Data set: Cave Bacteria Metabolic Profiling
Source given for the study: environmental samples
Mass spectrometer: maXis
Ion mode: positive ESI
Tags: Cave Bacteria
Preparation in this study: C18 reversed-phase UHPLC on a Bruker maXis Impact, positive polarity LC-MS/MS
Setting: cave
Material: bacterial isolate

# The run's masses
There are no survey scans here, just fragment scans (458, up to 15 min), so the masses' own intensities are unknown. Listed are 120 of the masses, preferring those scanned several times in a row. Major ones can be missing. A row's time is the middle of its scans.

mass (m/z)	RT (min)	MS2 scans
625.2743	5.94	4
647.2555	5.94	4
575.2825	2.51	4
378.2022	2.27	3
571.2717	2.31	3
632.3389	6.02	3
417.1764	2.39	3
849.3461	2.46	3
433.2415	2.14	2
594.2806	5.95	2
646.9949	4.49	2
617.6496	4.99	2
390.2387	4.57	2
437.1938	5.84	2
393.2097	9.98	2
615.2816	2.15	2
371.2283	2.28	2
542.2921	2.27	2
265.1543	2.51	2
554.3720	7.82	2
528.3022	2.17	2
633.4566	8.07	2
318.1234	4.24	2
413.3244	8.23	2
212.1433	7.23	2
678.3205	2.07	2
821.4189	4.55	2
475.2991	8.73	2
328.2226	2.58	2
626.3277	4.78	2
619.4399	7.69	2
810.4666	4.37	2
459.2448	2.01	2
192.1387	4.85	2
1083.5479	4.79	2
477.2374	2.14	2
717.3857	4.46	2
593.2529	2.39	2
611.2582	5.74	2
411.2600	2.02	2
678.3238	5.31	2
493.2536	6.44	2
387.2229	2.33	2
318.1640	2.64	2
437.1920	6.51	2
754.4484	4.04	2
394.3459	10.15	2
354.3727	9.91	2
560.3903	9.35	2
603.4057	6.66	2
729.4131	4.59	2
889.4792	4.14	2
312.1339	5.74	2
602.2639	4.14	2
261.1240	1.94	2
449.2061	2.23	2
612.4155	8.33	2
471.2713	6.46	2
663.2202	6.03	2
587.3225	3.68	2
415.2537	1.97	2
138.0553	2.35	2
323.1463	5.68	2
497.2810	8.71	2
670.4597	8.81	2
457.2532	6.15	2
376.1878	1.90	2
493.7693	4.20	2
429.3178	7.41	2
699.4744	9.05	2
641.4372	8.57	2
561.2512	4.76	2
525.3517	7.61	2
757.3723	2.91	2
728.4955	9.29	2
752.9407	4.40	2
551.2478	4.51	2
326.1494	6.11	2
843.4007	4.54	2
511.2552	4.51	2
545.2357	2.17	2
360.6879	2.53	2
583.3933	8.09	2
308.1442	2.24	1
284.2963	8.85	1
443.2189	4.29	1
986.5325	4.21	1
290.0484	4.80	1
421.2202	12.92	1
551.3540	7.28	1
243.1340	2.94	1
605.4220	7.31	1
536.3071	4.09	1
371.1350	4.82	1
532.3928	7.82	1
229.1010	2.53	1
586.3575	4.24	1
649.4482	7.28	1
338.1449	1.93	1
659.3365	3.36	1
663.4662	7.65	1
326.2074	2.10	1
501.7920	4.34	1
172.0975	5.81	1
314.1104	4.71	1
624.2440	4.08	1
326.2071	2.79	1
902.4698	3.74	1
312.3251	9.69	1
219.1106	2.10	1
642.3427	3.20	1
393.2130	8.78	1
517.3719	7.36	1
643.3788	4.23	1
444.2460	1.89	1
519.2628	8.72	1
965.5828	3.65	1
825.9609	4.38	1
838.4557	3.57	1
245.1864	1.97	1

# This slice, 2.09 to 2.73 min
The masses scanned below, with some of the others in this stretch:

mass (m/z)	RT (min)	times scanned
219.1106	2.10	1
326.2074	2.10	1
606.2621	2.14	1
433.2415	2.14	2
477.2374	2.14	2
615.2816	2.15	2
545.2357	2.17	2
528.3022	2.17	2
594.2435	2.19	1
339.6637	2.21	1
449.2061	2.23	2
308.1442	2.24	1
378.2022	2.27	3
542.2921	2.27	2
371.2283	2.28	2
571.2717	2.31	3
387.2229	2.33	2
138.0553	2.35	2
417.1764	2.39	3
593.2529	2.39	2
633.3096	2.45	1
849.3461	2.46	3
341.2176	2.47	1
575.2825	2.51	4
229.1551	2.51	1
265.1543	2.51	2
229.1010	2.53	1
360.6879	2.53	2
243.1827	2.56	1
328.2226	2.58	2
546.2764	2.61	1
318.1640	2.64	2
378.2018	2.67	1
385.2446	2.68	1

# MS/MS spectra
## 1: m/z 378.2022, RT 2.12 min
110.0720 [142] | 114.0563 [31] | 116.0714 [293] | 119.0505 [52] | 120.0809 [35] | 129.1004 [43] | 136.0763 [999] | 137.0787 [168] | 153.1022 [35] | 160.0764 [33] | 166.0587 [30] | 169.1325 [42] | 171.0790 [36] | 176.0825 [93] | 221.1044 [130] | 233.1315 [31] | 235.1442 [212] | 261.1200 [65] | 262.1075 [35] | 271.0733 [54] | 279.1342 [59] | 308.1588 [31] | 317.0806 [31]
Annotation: [M+H]+ of C19H27N3O5; probably Tyr-Val-Pro, CC(C)C(NC(=O)C(N)Cc1ccc(O)cc1)C(=O)N1CCCC1C(=O)O or a near isomer. Estimated probability 0.74.
Peak assignments:
110.0720 C5H8N3+
116.0714 C5H10NO2+
119.0505 C8H7O+
136.0763 C8H10NO+
169.1325 C9H17N2O+
176.0825 C9H10N3O+
235.1442 C13H19N2O2+
279.1342 C14H19N2O4+ (C5H9NO lost)

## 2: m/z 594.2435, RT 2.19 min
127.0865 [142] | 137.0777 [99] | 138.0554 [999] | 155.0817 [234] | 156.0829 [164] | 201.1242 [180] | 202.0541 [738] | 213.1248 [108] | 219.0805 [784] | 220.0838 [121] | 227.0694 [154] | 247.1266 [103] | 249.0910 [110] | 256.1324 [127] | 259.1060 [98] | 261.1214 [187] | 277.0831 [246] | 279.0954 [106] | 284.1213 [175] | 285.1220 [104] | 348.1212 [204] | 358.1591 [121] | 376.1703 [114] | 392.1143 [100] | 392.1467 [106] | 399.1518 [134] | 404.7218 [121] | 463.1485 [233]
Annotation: Ion C23H40N5O11S+, likely [M+H]+ of C23H39N5O11S; structure open. Estimated probability 0.88.
Peak assignments:
127.0865 C6H11N2O+
138.0554 C7H8NO2+
155.0817 C7H11N2O2+
156.0829 C8H14NS+
201.1242 C9H17N2O3+
213.1248 C10H17N2O3+
392.1143 C14H22N3O8S+

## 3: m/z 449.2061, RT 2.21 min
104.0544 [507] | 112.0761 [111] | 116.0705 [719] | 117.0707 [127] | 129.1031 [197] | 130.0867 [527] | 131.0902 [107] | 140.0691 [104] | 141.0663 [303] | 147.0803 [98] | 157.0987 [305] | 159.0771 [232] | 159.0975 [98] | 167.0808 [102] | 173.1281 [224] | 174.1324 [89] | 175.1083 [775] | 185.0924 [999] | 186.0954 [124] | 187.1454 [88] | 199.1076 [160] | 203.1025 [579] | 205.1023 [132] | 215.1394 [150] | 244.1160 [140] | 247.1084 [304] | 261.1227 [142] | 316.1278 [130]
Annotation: Tentatively CSCCC(NC(=O)C(NC(=O)C(N)C(C)O)C(C)O)C(=O)N1CCCC1C(=O)O or a related isomer (C18H32N4O7S, [M+H]+). Estimated probability 0.56.
Peak assignments:
104.0544 C4H10NS+
112.0761 C6H10NO+
116.0705 C5H10NO2+
117.0707 C9H9+
129.1031 C6H13N2O+
130.0867 C6H12NO2+
141.0663 C6H9N2O2+
147.0803 C10H11O+
157.0987 C7H13N2O2+
159.0771 C6H11N2O3+
167.0808 C8H11N2O2+
173.1281 C8H17N2O2+
175.1083 C7H15N2O3+
185.0924 C8H13N2O3+
187.1454 C9H19N2O2+
199.1076 C9H15N2O3+
203.1025 C8H15N2O4+
215.1394 C10H19N2O3+
247.1084 C10H19N2O3S+
316.1278 C16H18N3O4+

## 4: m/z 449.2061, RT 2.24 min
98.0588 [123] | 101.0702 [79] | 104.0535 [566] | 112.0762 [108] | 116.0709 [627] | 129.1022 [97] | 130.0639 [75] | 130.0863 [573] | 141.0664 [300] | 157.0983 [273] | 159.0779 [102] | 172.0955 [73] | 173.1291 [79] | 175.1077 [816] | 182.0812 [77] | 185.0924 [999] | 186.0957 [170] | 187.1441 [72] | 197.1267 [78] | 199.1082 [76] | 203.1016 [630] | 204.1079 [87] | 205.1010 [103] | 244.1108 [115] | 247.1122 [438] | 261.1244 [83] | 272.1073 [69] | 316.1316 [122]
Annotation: Tentatively CSCCC(NC(=O)C(NC(=O)C(N)C(C)O)C(C)O)C(=O)N1CCCC1C(=O)O or a related isomer (C18H32N4O7S, [M+H]+). Estimated probability 0.57. Class: Carboxylic acids and derivatives.
Peak assignments:
101.0702 C4H9N2O+
104.0535 C4H10NS+
112.0762 C6H10NO+
116.0709 C5H10NO2+
129.1022 C6H13N2O+
130.0639 C9H8N+
130.0863 C6H12NO2+
141.0664 C6H9N2O2+
157.0983 C7H13N2O2+
159.0779 C6H11N2O3+
173.1291 C8H17N2O2+
175.1077 C7H15N2O3+
182.0812 C9H12NO3+
185.0924 C8H13N2O3+
187.1441 C9H19N2O2+
199.1082 C9H15N2O3+
203.1016 C8H15N2O4+
247.1122 C10H19N2O3S+
261.1244 C11H21N2O3S+
272.1073 C11H18N3O3S+

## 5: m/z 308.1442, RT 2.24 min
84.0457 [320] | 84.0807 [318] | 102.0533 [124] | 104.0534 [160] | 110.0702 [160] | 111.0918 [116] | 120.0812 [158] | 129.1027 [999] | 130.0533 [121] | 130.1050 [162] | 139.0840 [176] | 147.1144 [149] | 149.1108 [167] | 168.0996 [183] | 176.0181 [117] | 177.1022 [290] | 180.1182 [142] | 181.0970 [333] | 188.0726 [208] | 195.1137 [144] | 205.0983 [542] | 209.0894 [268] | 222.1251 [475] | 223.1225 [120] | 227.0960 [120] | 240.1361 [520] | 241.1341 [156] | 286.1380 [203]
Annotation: By mass alone: 102.0533 C4H8NO2+, 84.0807 C5H10N+, 84.0457 C4H6NO+. Often a marker: 84.0807 (lysine or pipecolate immonium), 84.0457 (glutamate or glutamine fragment); isomers are possible. Formula: undetermined. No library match.

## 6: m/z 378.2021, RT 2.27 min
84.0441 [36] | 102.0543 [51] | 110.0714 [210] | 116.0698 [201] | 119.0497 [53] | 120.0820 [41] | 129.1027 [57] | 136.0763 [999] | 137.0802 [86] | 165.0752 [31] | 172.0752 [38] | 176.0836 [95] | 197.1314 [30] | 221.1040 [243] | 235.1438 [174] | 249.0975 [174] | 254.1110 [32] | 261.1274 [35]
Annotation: Tentatively Tyr-Val-Pro, CC(C)C(NC(=O)C(N)Cc1ccc(O)cc1)C(=O)N1CCCC1C(=O)O or a related isomer (C19H27N3O5, [M+H]+). Estimated probability 0.51.
Peak assignments:
102.0543 C4H8NO2+
110.0714 C5H8N3+
116.0698 C5H10NO2+
119.0497 C8H7O+
120.0820 C8H10N+
129.1027 C6H13N2O+
136.0763 C8H10NO+
235.1438 C13H19N2O2+

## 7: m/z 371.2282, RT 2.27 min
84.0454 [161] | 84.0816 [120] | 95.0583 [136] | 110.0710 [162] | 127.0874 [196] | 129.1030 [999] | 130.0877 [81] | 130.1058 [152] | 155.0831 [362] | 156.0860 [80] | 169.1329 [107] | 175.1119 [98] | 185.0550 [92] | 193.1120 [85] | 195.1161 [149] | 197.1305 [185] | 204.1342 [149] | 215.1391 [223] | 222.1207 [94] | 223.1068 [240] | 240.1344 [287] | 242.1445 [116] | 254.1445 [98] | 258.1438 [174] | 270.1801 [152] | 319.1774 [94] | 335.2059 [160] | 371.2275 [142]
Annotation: Tentative composition C17H31N4O5+. Estimated probability 0.53.
Peak assignments:
84.0454 C4H6NO+
84.0816 C5H10N+
110.0710 C5H8N3+
127.0874 C6H11N2O+
129.1030 C6H13N2O+
130.0877 C6H12NO2+
155.0831 C7H11N2O2+
169.1329 C9H17N2O+
175.1119 C12H15O+
185.0550 C7H9N2O4+
195.1161 C15H15+
204.1342 C8H18N3O3+
215.1391 C10H19N2O3+
223.1068 C11H15N2O3+
240.1344 C11H18N3O3+
258.1438 C11H20N3O4+
270.1801 C13H24N3O3+
319.1774 C16H23N4O3+
335.2059 C17H27N4O3+ (2 H2O lost)
371.2275 precursor

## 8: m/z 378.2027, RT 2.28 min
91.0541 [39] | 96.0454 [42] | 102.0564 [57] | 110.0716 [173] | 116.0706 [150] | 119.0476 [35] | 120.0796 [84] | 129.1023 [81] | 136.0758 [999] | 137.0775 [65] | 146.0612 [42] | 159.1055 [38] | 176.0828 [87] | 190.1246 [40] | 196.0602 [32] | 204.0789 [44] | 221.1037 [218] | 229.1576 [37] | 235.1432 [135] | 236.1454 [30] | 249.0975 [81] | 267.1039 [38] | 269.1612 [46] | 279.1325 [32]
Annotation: Tentatively Tyr-Val-Pro, CC(C)C(NC(=O)C(N)Cc1ccc(O)cc1)C(=O)N1CCCC1C(=O)O or a related isomer (C19H27N3O5, [M+H]+). Estimated probability 0.50. Class: Carboxylic acids and derivatives.
Peak assignments:
96.0454 C5H6NO+
102.0564 C4H8NO2+
110.0716 C5H8N3+
116.0706 C5H10NO2+
120.0796 C8H10N+
129.1023 C6H13N2O+
136.0758 C8H10NO+
146.0612 C9H8NO+
176.0828 C9H10N3O+
235.1432 C13H19N2O2+

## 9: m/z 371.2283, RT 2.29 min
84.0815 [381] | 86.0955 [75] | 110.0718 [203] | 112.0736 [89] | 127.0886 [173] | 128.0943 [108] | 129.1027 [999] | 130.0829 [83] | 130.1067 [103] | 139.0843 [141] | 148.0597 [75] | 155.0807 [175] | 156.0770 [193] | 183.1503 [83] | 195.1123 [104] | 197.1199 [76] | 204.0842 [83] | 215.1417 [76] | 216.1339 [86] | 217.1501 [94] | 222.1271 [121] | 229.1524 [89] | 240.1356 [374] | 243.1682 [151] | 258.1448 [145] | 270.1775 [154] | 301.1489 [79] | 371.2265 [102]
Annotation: Tentative composition C17H31N4O5+. The call may need more than this one scan. Estimated probability 0.56.
Peak assignments:
84.0815 C5H10N+
86.0955 C5H12N+
110.0718 C5H8N3+
129.1027 C6H13N2O+
148.0597 C5H10NO4+
155.0807 C7H11N2O2+
156.0770 C6H10N3O2+
183.1503 C10H19N2O+
195.1123 C10H15N2O2+
216.1339 C9H18N3O3+
222.1271 C16H16N+
229.1524 C11H21N2O3+
243.1682 C12H23N2O3+
258.1448 C11H20N3O4+
301.1489 C12H21N4O5+ (C5H10 lost)
371.2265 precursor

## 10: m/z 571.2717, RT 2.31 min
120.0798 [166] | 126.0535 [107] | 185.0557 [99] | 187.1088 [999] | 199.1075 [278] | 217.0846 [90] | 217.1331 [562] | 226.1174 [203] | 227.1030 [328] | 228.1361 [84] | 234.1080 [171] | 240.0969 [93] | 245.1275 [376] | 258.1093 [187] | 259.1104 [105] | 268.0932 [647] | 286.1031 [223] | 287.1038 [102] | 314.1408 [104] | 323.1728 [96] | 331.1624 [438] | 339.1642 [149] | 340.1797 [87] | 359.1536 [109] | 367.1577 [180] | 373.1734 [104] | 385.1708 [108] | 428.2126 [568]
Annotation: Tentative composition C24H39N6O10+. A better scan would help confirm this. Estimated probability 0.67.
Peak assignments:
120.0798 C8H10N+
187.1088 C8H15N2O3+
199.1075 C9H15N2O3+
217.1331 C13H17N2O+
234.1080 C8H16N3O5+
240.0969 C10H14N3O4+
258.1093 C10H16N3O5+
268.0932 C11H14N3O5+
286.1031 C11H16N3O6+
428.2126 C18H30N5O7+

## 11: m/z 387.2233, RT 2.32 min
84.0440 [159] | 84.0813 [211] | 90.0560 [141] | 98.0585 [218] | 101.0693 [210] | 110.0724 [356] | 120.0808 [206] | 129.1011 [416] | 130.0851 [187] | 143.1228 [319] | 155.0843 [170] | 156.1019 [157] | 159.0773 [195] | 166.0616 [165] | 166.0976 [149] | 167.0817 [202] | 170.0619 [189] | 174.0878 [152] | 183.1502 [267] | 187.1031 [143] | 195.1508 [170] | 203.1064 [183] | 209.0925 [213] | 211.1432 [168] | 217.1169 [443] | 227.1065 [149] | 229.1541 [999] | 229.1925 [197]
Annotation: Ion C17H31N4O6+, likely [M+H]+ of C17H30N4O6; structure open. A better scan would help confirm this. Estimated probability 0.82.
Peak assignments:
84.0440 C4H6NO+
84.0813 C5H10N+
90.0560 C3H8NO2+
101.0693 C4H9N2O+
110.0724 C5H8N3+
120.0808 C8H10N+
129.1011 C6H13N2O+
155.0843 C12H11+
156.1019 C8H14NO2+
159.0773 C6H11N2O3+
166.0616 C7H8N3O2+
166.0976 C8H12N3O+
167.0817 C8H11N2O2+
170.0619 C11H8NO+
174.0878 C6H12N3O3+
183.1502 C10H19N2O+
195.1508 C11H19N2O+
203.1064 C13H15O2+
209.0925 C10H13N2O3+
211.1432 C11H19N2O2+
217.1169 C9H17N2O4+
227.1065 C15H15O2+
229.1541 C11H21N2O3+
229.1925 C12H25N2O2+

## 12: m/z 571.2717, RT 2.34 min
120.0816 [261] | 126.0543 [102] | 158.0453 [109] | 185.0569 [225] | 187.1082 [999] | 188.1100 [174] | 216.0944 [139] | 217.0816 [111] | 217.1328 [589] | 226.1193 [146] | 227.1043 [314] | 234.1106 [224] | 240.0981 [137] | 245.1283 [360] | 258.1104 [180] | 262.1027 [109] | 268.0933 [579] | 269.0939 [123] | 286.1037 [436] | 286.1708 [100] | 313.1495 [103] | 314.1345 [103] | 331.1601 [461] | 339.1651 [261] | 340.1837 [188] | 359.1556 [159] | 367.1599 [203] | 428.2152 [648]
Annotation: Tentative composition C24H39N6O10+. A better scan would help confirm this. Estimated probability 0.52.
Peak assignments:
120.0816 C8H10N+
126.0543 C6H8NO2+
187.1082 C8H15N2O3+
217.1328 C13H17N2O+
226.1193 C10H16N3O3+
240.0981 C10H14N3O4+
245.1283 C14H17N2O2+
262.1027 C9H16N3O6+
268.0933 C11H14N3O5+
286.1037 C11H16N3O6+
286.1708 C8H24N5O6+

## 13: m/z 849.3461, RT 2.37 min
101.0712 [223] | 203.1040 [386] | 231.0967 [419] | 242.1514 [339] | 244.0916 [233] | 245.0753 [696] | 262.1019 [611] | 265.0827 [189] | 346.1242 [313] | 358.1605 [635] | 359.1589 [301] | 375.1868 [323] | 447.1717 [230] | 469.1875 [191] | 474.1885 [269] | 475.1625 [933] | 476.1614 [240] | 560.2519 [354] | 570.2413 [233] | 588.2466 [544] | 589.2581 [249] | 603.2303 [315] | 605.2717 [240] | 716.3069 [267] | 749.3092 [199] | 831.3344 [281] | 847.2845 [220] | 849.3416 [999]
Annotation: Tentative composition C33H53N8O18+. Estimated probability 0.67.
Peak assignments:
101.0712 C4H9N2O+
831.3344 C33H51N8O17+ (H2O lost)
849.3416 precursor

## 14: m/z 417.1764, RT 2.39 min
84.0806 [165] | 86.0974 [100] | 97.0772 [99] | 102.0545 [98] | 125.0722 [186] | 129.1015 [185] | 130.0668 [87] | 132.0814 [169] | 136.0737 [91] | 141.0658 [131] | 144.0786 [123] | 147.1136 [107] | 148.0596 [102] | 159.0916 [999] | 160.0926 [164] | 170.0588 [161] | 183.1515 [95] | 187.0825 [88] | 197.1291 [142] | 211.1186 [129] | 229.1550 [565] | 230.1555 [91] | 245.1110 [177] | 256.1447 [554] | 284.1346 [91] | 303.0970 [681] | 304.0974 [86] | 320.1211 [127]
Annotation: [M+H]+ of C20H24N4O6; probably O=C(O)CC(NC(=O)C(Cc1c[nH]c2ccccc12)NC(=O)C1CCCN1)C(=O)O or a near isomer. Estimated probability 0.71.
Peak assignments:
84.0806 C5H10N+
86.0974 C5H12N+
97.0772 C5H9N2+
102.0545 C4H8NO2+
125.0722 C6H9N2O+
129.1015 C6H13N2O+
130.0668 C9H8N+
132.0814 C9H10N+
141.0658 C6H9N2O2+
147.1136 C6H15N2O2+
148.0596 C5H10NO4+
159.0916 C10H11N2+
183.1515 C10H19N2O+
187.0825 C6H11N4O3+
197.1291 C10H17N2O2+
245.1110 C10H17N2O5+
256.1447 C15H18N3O+
303.0970 C15H15N2O5+
320.1211 C15H18N3O5+ (C5H7NO lost)

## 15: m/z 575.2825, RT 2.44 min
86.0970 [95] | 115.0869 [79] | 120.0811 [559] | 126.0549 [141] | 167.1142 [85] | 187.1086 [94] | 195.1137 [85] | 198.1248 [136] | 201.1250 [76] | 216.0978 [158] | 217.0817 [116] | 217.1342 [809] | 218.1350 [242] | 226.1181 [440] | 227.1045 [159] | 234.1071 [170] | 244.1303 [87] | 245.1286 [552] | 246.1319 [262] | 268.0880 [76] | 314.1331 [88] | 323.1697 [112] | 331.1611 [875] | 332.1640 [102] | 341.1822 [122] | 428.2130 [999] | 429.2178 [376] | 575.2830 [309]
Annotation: [M+H]+ of C27H38N6O8; probably NC(=O)CCC(NC(=O)C1CCCN1C(=O)C1CCCN1C(=O)C(N)Cc1ccccc1)C(=O)NC(CO)C(=O)O or a near isomer. Estimated probability 0.75.
Peak assignments:
86.0970 C5H12N+
115.0869 C5H11N2O+
120.0811 C8H10N+
126.0549 C6H8NO2+
167.1142 C4H15N4O3+
187.1086 C8H15N2O3+
195.1137 C10H15N2O2+
198.1248 C9H16N3O2+
201.1250 C9H17N2O3+
216.0978 C8H14N3O4+
217.1342 C13H17N2O+
226.1181 C10H16N3O3+
234.1071 C8H16N3O5+
244.1303 C10H18N3O4+
245.1286 C14H17N2O2+
575.2830 precursor

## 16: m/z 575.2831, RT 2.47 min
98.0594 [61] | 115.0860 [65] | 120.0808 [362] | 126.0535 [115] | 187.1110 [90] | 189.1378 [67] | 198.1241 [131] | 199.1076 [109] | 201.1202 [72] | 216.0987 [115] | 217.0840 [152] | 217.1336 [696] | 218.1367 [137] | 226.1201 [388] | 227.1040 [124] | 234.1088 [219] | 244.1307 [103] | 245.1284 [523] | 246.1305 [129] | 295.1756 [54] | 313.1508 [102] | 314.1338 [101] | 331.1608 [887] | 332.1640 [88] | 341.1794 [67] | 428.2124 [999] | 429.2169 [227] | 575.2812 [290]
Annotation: [M+H]+ of C27H38N6O8; probably NC(=O)CCC(NC(=O)C1CCCN1C(=O)C1CCCN1C(=O)C(N)Cc1ccccc1)C(=O)NC(CO)C(=O)O or a near isomer. Estimated probability 0.75.
Peak assignments:
98.0594 C5H8NO+
115.0860 C5H11N2O+
120.0808 C8H10N+
187.1110 C13H15O+
189.1378 C12H17N2+
198.1241 C9H16N3O2+
199.1076 C9H15N2O3+
216.0987 C8H14N3O4+
217.1336 C13H17N2O+
226.1201 C10H16N3O3+
234.1088 C8H16N3O5+
245.1284 C14H17N2O2+
313.1508 C13H21N4O5+
575.2812 precursor

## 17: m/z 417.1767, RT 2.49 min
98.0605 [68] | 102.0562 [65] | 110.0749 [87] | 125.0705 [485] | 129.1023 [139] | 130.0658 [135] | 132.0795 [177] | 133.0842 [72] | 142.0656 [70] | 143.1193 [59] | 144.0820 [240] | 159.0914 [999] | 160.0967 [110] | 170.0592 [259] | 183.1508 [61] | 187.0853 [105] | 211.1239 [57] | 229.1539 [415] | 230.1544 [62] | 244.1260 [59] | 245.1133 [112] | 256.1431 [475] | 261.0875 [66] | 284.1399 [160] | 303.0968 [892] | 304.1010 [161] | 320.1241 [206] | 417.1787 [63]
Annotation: [M+H]+ of C20H24N4O6; probably O=C(O)CC(NC(=O)C(Cc1c[nH]c2ccccc12)NC(=O)C1CCCN1)C(=O)O or a near isomer. Estimated probability 0.73.
Peak assignments:
98.0605 C5H8NO+
102.0562 C4H8NO2+
125.0705 C6H9N2O+
129.1023 C6H13N2O+
130.0658 C9H8N+
132.0795 C9H10N+
142.0656 C10H8N+
143.1193 C7H15N2O+
144.0820 C10H10N+
159.0914 C10H11N2+
170.0592 C11H8NO+
183.1508 C10H19N2O+
187.0853 C11H11N2O+
211.1239 C14H15N2+
245.1133 C10H17N2O5+
256.1431 C15H18N3O+
261.0875 C13H13N2O4+
284.1399 C16H18N3O2+
303.0968 C15H15N2O5+
320.1241 C15H18N3O5+ (C5H7NO lost)
417.1787 precursor

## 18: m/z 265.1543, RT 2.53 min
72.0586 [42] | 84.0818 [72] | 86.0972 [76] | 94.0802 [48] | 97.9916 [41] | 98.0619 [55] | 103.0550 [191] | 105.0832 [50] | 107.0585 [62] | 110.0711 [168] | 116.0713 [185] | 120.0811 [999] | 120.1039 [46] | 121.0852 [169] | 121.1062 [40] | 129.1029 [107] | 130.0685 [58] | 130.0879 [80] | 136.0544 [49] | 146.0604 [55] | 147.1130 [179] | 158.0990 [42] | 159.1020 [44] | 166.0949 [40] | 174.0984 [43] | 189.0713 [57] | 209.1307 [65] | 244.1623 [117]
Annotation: Ion C14H21N2O3+, likely [M+H]+ of C14H20N2O3; structure open. Estimated probability 0.88.
Peak assignments:
84.0818 C5H10N+
86.0972 C5H12N+
98.0619 C5H8NO+
103.0550 C8H7+
116.0713 C5H10NO2+
120.0811 C8H10N+
129.1029 C6H13N2O+
130.0879 C6H12NO2+
146.0604 C9H8NO+
147.1130 C6H15N2O2+
159.1020 C8H15O3+
209.1307 C11H17N2O2+ (C3H4O lost)
Structure candidates for C14H20N2O3 [M+H]+, most likely first:
Phenylalanylvaline, CC(C)C(NC(=O)C(N)Cc1ccccc1)C(=O)O (0.16)
2-[(3-amino-2-methylbutanoyl)amino]-3-phenylpropanoic acid, CC(N)C(C)C(=O)NC(Cc1ccccc1)C(=O)O (0.04)
Valylphenylalanine, CC(C)C(N)C(=O)NC(Cc1ccccc1)C(=O)O (0.04)
2-(5-aminopentanoylamino)-3-phenylpropanoic acid, NCCCCC(=O)NC(Cc1ccccc1)C(=O)O (0.04)
none of these (0.72)

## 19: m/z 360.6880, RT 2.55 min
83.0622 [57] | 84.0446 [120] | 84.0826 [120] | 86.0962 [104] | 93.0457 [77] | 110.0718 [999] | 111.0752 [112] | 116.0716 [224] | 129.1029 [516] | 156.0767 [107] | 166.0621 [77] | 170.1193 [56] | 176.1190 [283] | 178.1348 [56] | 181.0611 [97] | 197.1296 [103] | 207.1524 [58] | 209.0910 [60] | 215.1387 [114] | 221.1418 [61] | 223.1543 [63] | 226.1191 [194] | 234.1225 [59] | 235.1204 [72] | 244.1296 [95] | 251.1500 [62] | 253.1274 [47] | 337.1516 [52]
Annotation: By mass alone: 116.0716 C5H10NO2+, 86.0962 C5H12N+, 84.0826 C5H10N+, 83.0622 C4H7N2+. Formula: undetermined. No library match.

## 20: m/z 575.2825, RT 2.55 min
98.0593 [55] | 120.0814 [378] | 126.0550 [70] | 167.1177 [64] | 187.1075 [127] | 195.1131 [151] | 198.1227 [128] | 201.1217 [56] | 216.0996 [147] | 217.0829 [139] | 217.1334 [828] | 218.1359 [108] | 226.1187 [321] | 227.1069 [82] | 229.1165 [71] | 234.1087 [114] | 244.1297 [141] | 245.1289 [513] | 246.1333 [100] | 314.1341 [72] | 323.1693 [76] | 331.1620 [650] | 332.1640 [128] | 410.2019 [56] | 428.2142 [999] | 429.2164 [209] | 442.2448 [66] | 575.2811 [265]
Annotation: [M+H]+ of C27H38N6O8; probably NC(=O)CCC(NC(=O)C1CCCN1C(=O)C1CCCN1C(=O)C(N)Cc1ccccc1)C(=O)NC(CO)C(=O)O or a near isomer. Estimated probability 0.76. Class: Polypeptides.
Peak assignments:
98.0593 C5H8NO+
120.0814 C8H10N+
126.0550 C6H8NO2+
167.1177 C9H15N2O+
187.1075 C8H15N2O3+
195.1131 C10H15N2O2+
198.1227 C9H16N3O2+
217.1334 C13H17N2O+
226.1187 C10H16N3O3+
227.1069 C15H15O2+
234.1087 C8H16N3O5+
244.1297 C10H18N3O4+
245.1289 C14H17N2O2+
575.2811 precursor

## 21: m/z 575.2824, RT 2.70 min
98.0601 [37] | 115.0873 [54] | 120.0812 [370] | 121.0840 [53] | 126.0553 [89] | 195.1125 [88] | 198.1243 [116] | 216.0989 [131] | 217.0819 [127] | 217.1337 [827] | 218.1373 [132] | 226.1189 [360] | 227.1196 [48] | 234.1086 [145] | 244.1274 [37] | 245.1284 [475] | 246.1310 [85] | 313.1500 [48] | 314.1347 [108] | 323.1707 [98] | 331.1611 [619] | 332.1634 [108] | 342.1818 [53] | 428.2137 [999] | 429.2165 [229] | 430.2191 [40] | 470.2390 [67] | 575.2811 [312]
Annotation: [M+H]+ of C27H38N6O8; probably NC(=O)CCC(NC(=O)C1CCCN1C(=O)C1CCCN1C(=O)C(N)Cc1ccccc1)C(=O)NC(CO)C(=O)O or a near isomer. Estimated probability 0.76.
Peak assignments:
115.0873 C5H11N2O+
120.0812 C8H10N+
126.0553 C6H8NO2+
195.1125 C10H15N2O2+
198.1243 C9H16N3O2+
216.0989 C8H14N3O4+
217.1337 C13H17N2O+
226.1189 C10H16N3O3+
234.1086 C8H16N3O5+
245.1284 C14H17N2O2+
314.1347 C13H20N3O6+
470.2390 C24H32N5O5+
575.2811 precursor

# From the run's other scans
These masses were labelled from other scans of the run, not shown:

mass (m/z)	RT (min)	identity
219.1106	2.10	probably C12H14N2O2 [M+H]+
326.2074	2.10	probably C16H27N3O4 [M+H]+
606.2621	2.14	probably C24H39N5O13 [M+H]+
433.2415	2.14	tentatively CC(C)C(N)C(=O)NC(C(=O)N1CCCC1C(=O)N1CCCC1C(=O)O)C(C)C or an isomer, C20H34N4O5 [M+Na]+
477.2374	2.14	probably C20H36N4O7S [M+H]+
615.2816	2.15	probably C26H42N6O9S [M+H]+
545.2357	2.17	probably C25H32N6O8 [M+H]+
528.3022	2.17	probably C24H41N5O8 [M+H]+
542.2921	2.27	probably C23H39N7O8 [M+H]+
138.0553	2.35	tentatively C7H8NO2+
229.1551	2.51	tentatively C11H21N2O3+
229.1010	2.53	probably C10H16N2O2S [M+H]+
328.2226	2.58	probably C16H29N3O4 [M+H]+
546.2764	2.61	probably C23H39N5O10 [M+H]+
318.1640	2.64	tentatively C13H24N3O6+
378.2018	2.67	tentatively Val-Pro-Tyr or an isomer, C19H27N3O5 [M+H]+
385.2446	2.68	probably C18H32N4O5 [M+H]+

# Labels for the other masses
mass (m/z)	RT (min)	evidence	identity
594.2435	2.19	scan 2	probably C23H39N5O11S [M+H]+
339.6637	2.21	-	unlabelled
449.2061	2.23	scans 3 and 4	tentatively CSCCC(NC(=O)C(NC(=O)C(N)C(C)O)C(C)O)C(=O)N1CCCC1C(=O)O or an isomer, C18H32N4O7S [M+H]+
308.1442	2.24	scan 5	unlabelled
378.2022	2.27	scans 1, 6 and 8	likely Tyr-Val-Pro or an isomer, C19H27N3O5 [M+H]+
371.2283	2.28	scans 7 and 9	tentatively C17H31N4O5+
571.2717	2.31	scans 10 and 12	tentatively C24H39N6O10+
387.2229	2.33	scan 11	probably C17H30N4O6 [M+H]+
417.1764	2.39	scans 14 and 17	likely O=C(O)CC(NC(=O)C(Cc1c[nH]c2ccccc12)NC(=O)C1CCCN1)C(=O)O or an isomer, C20H24N4O6 [M+H]+
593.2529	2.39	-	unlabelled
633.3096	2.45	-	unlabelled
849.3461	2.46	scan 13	tentatively C33H53N8O18+
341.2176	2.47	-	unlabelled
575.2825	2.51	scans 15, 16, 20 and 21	likely NC(=O)CCC(NC(=O)C1CCCN1C(=O)C1CCCN1C(=O)C(N)Cc1ccccc1)C(=O)NC(CO)C(=O)O or an isomer, C27H38N6O8 [M+H]+
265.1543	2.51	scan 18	probably C14H20N2O3 [M+H]+
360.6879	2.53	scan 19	unlabelled
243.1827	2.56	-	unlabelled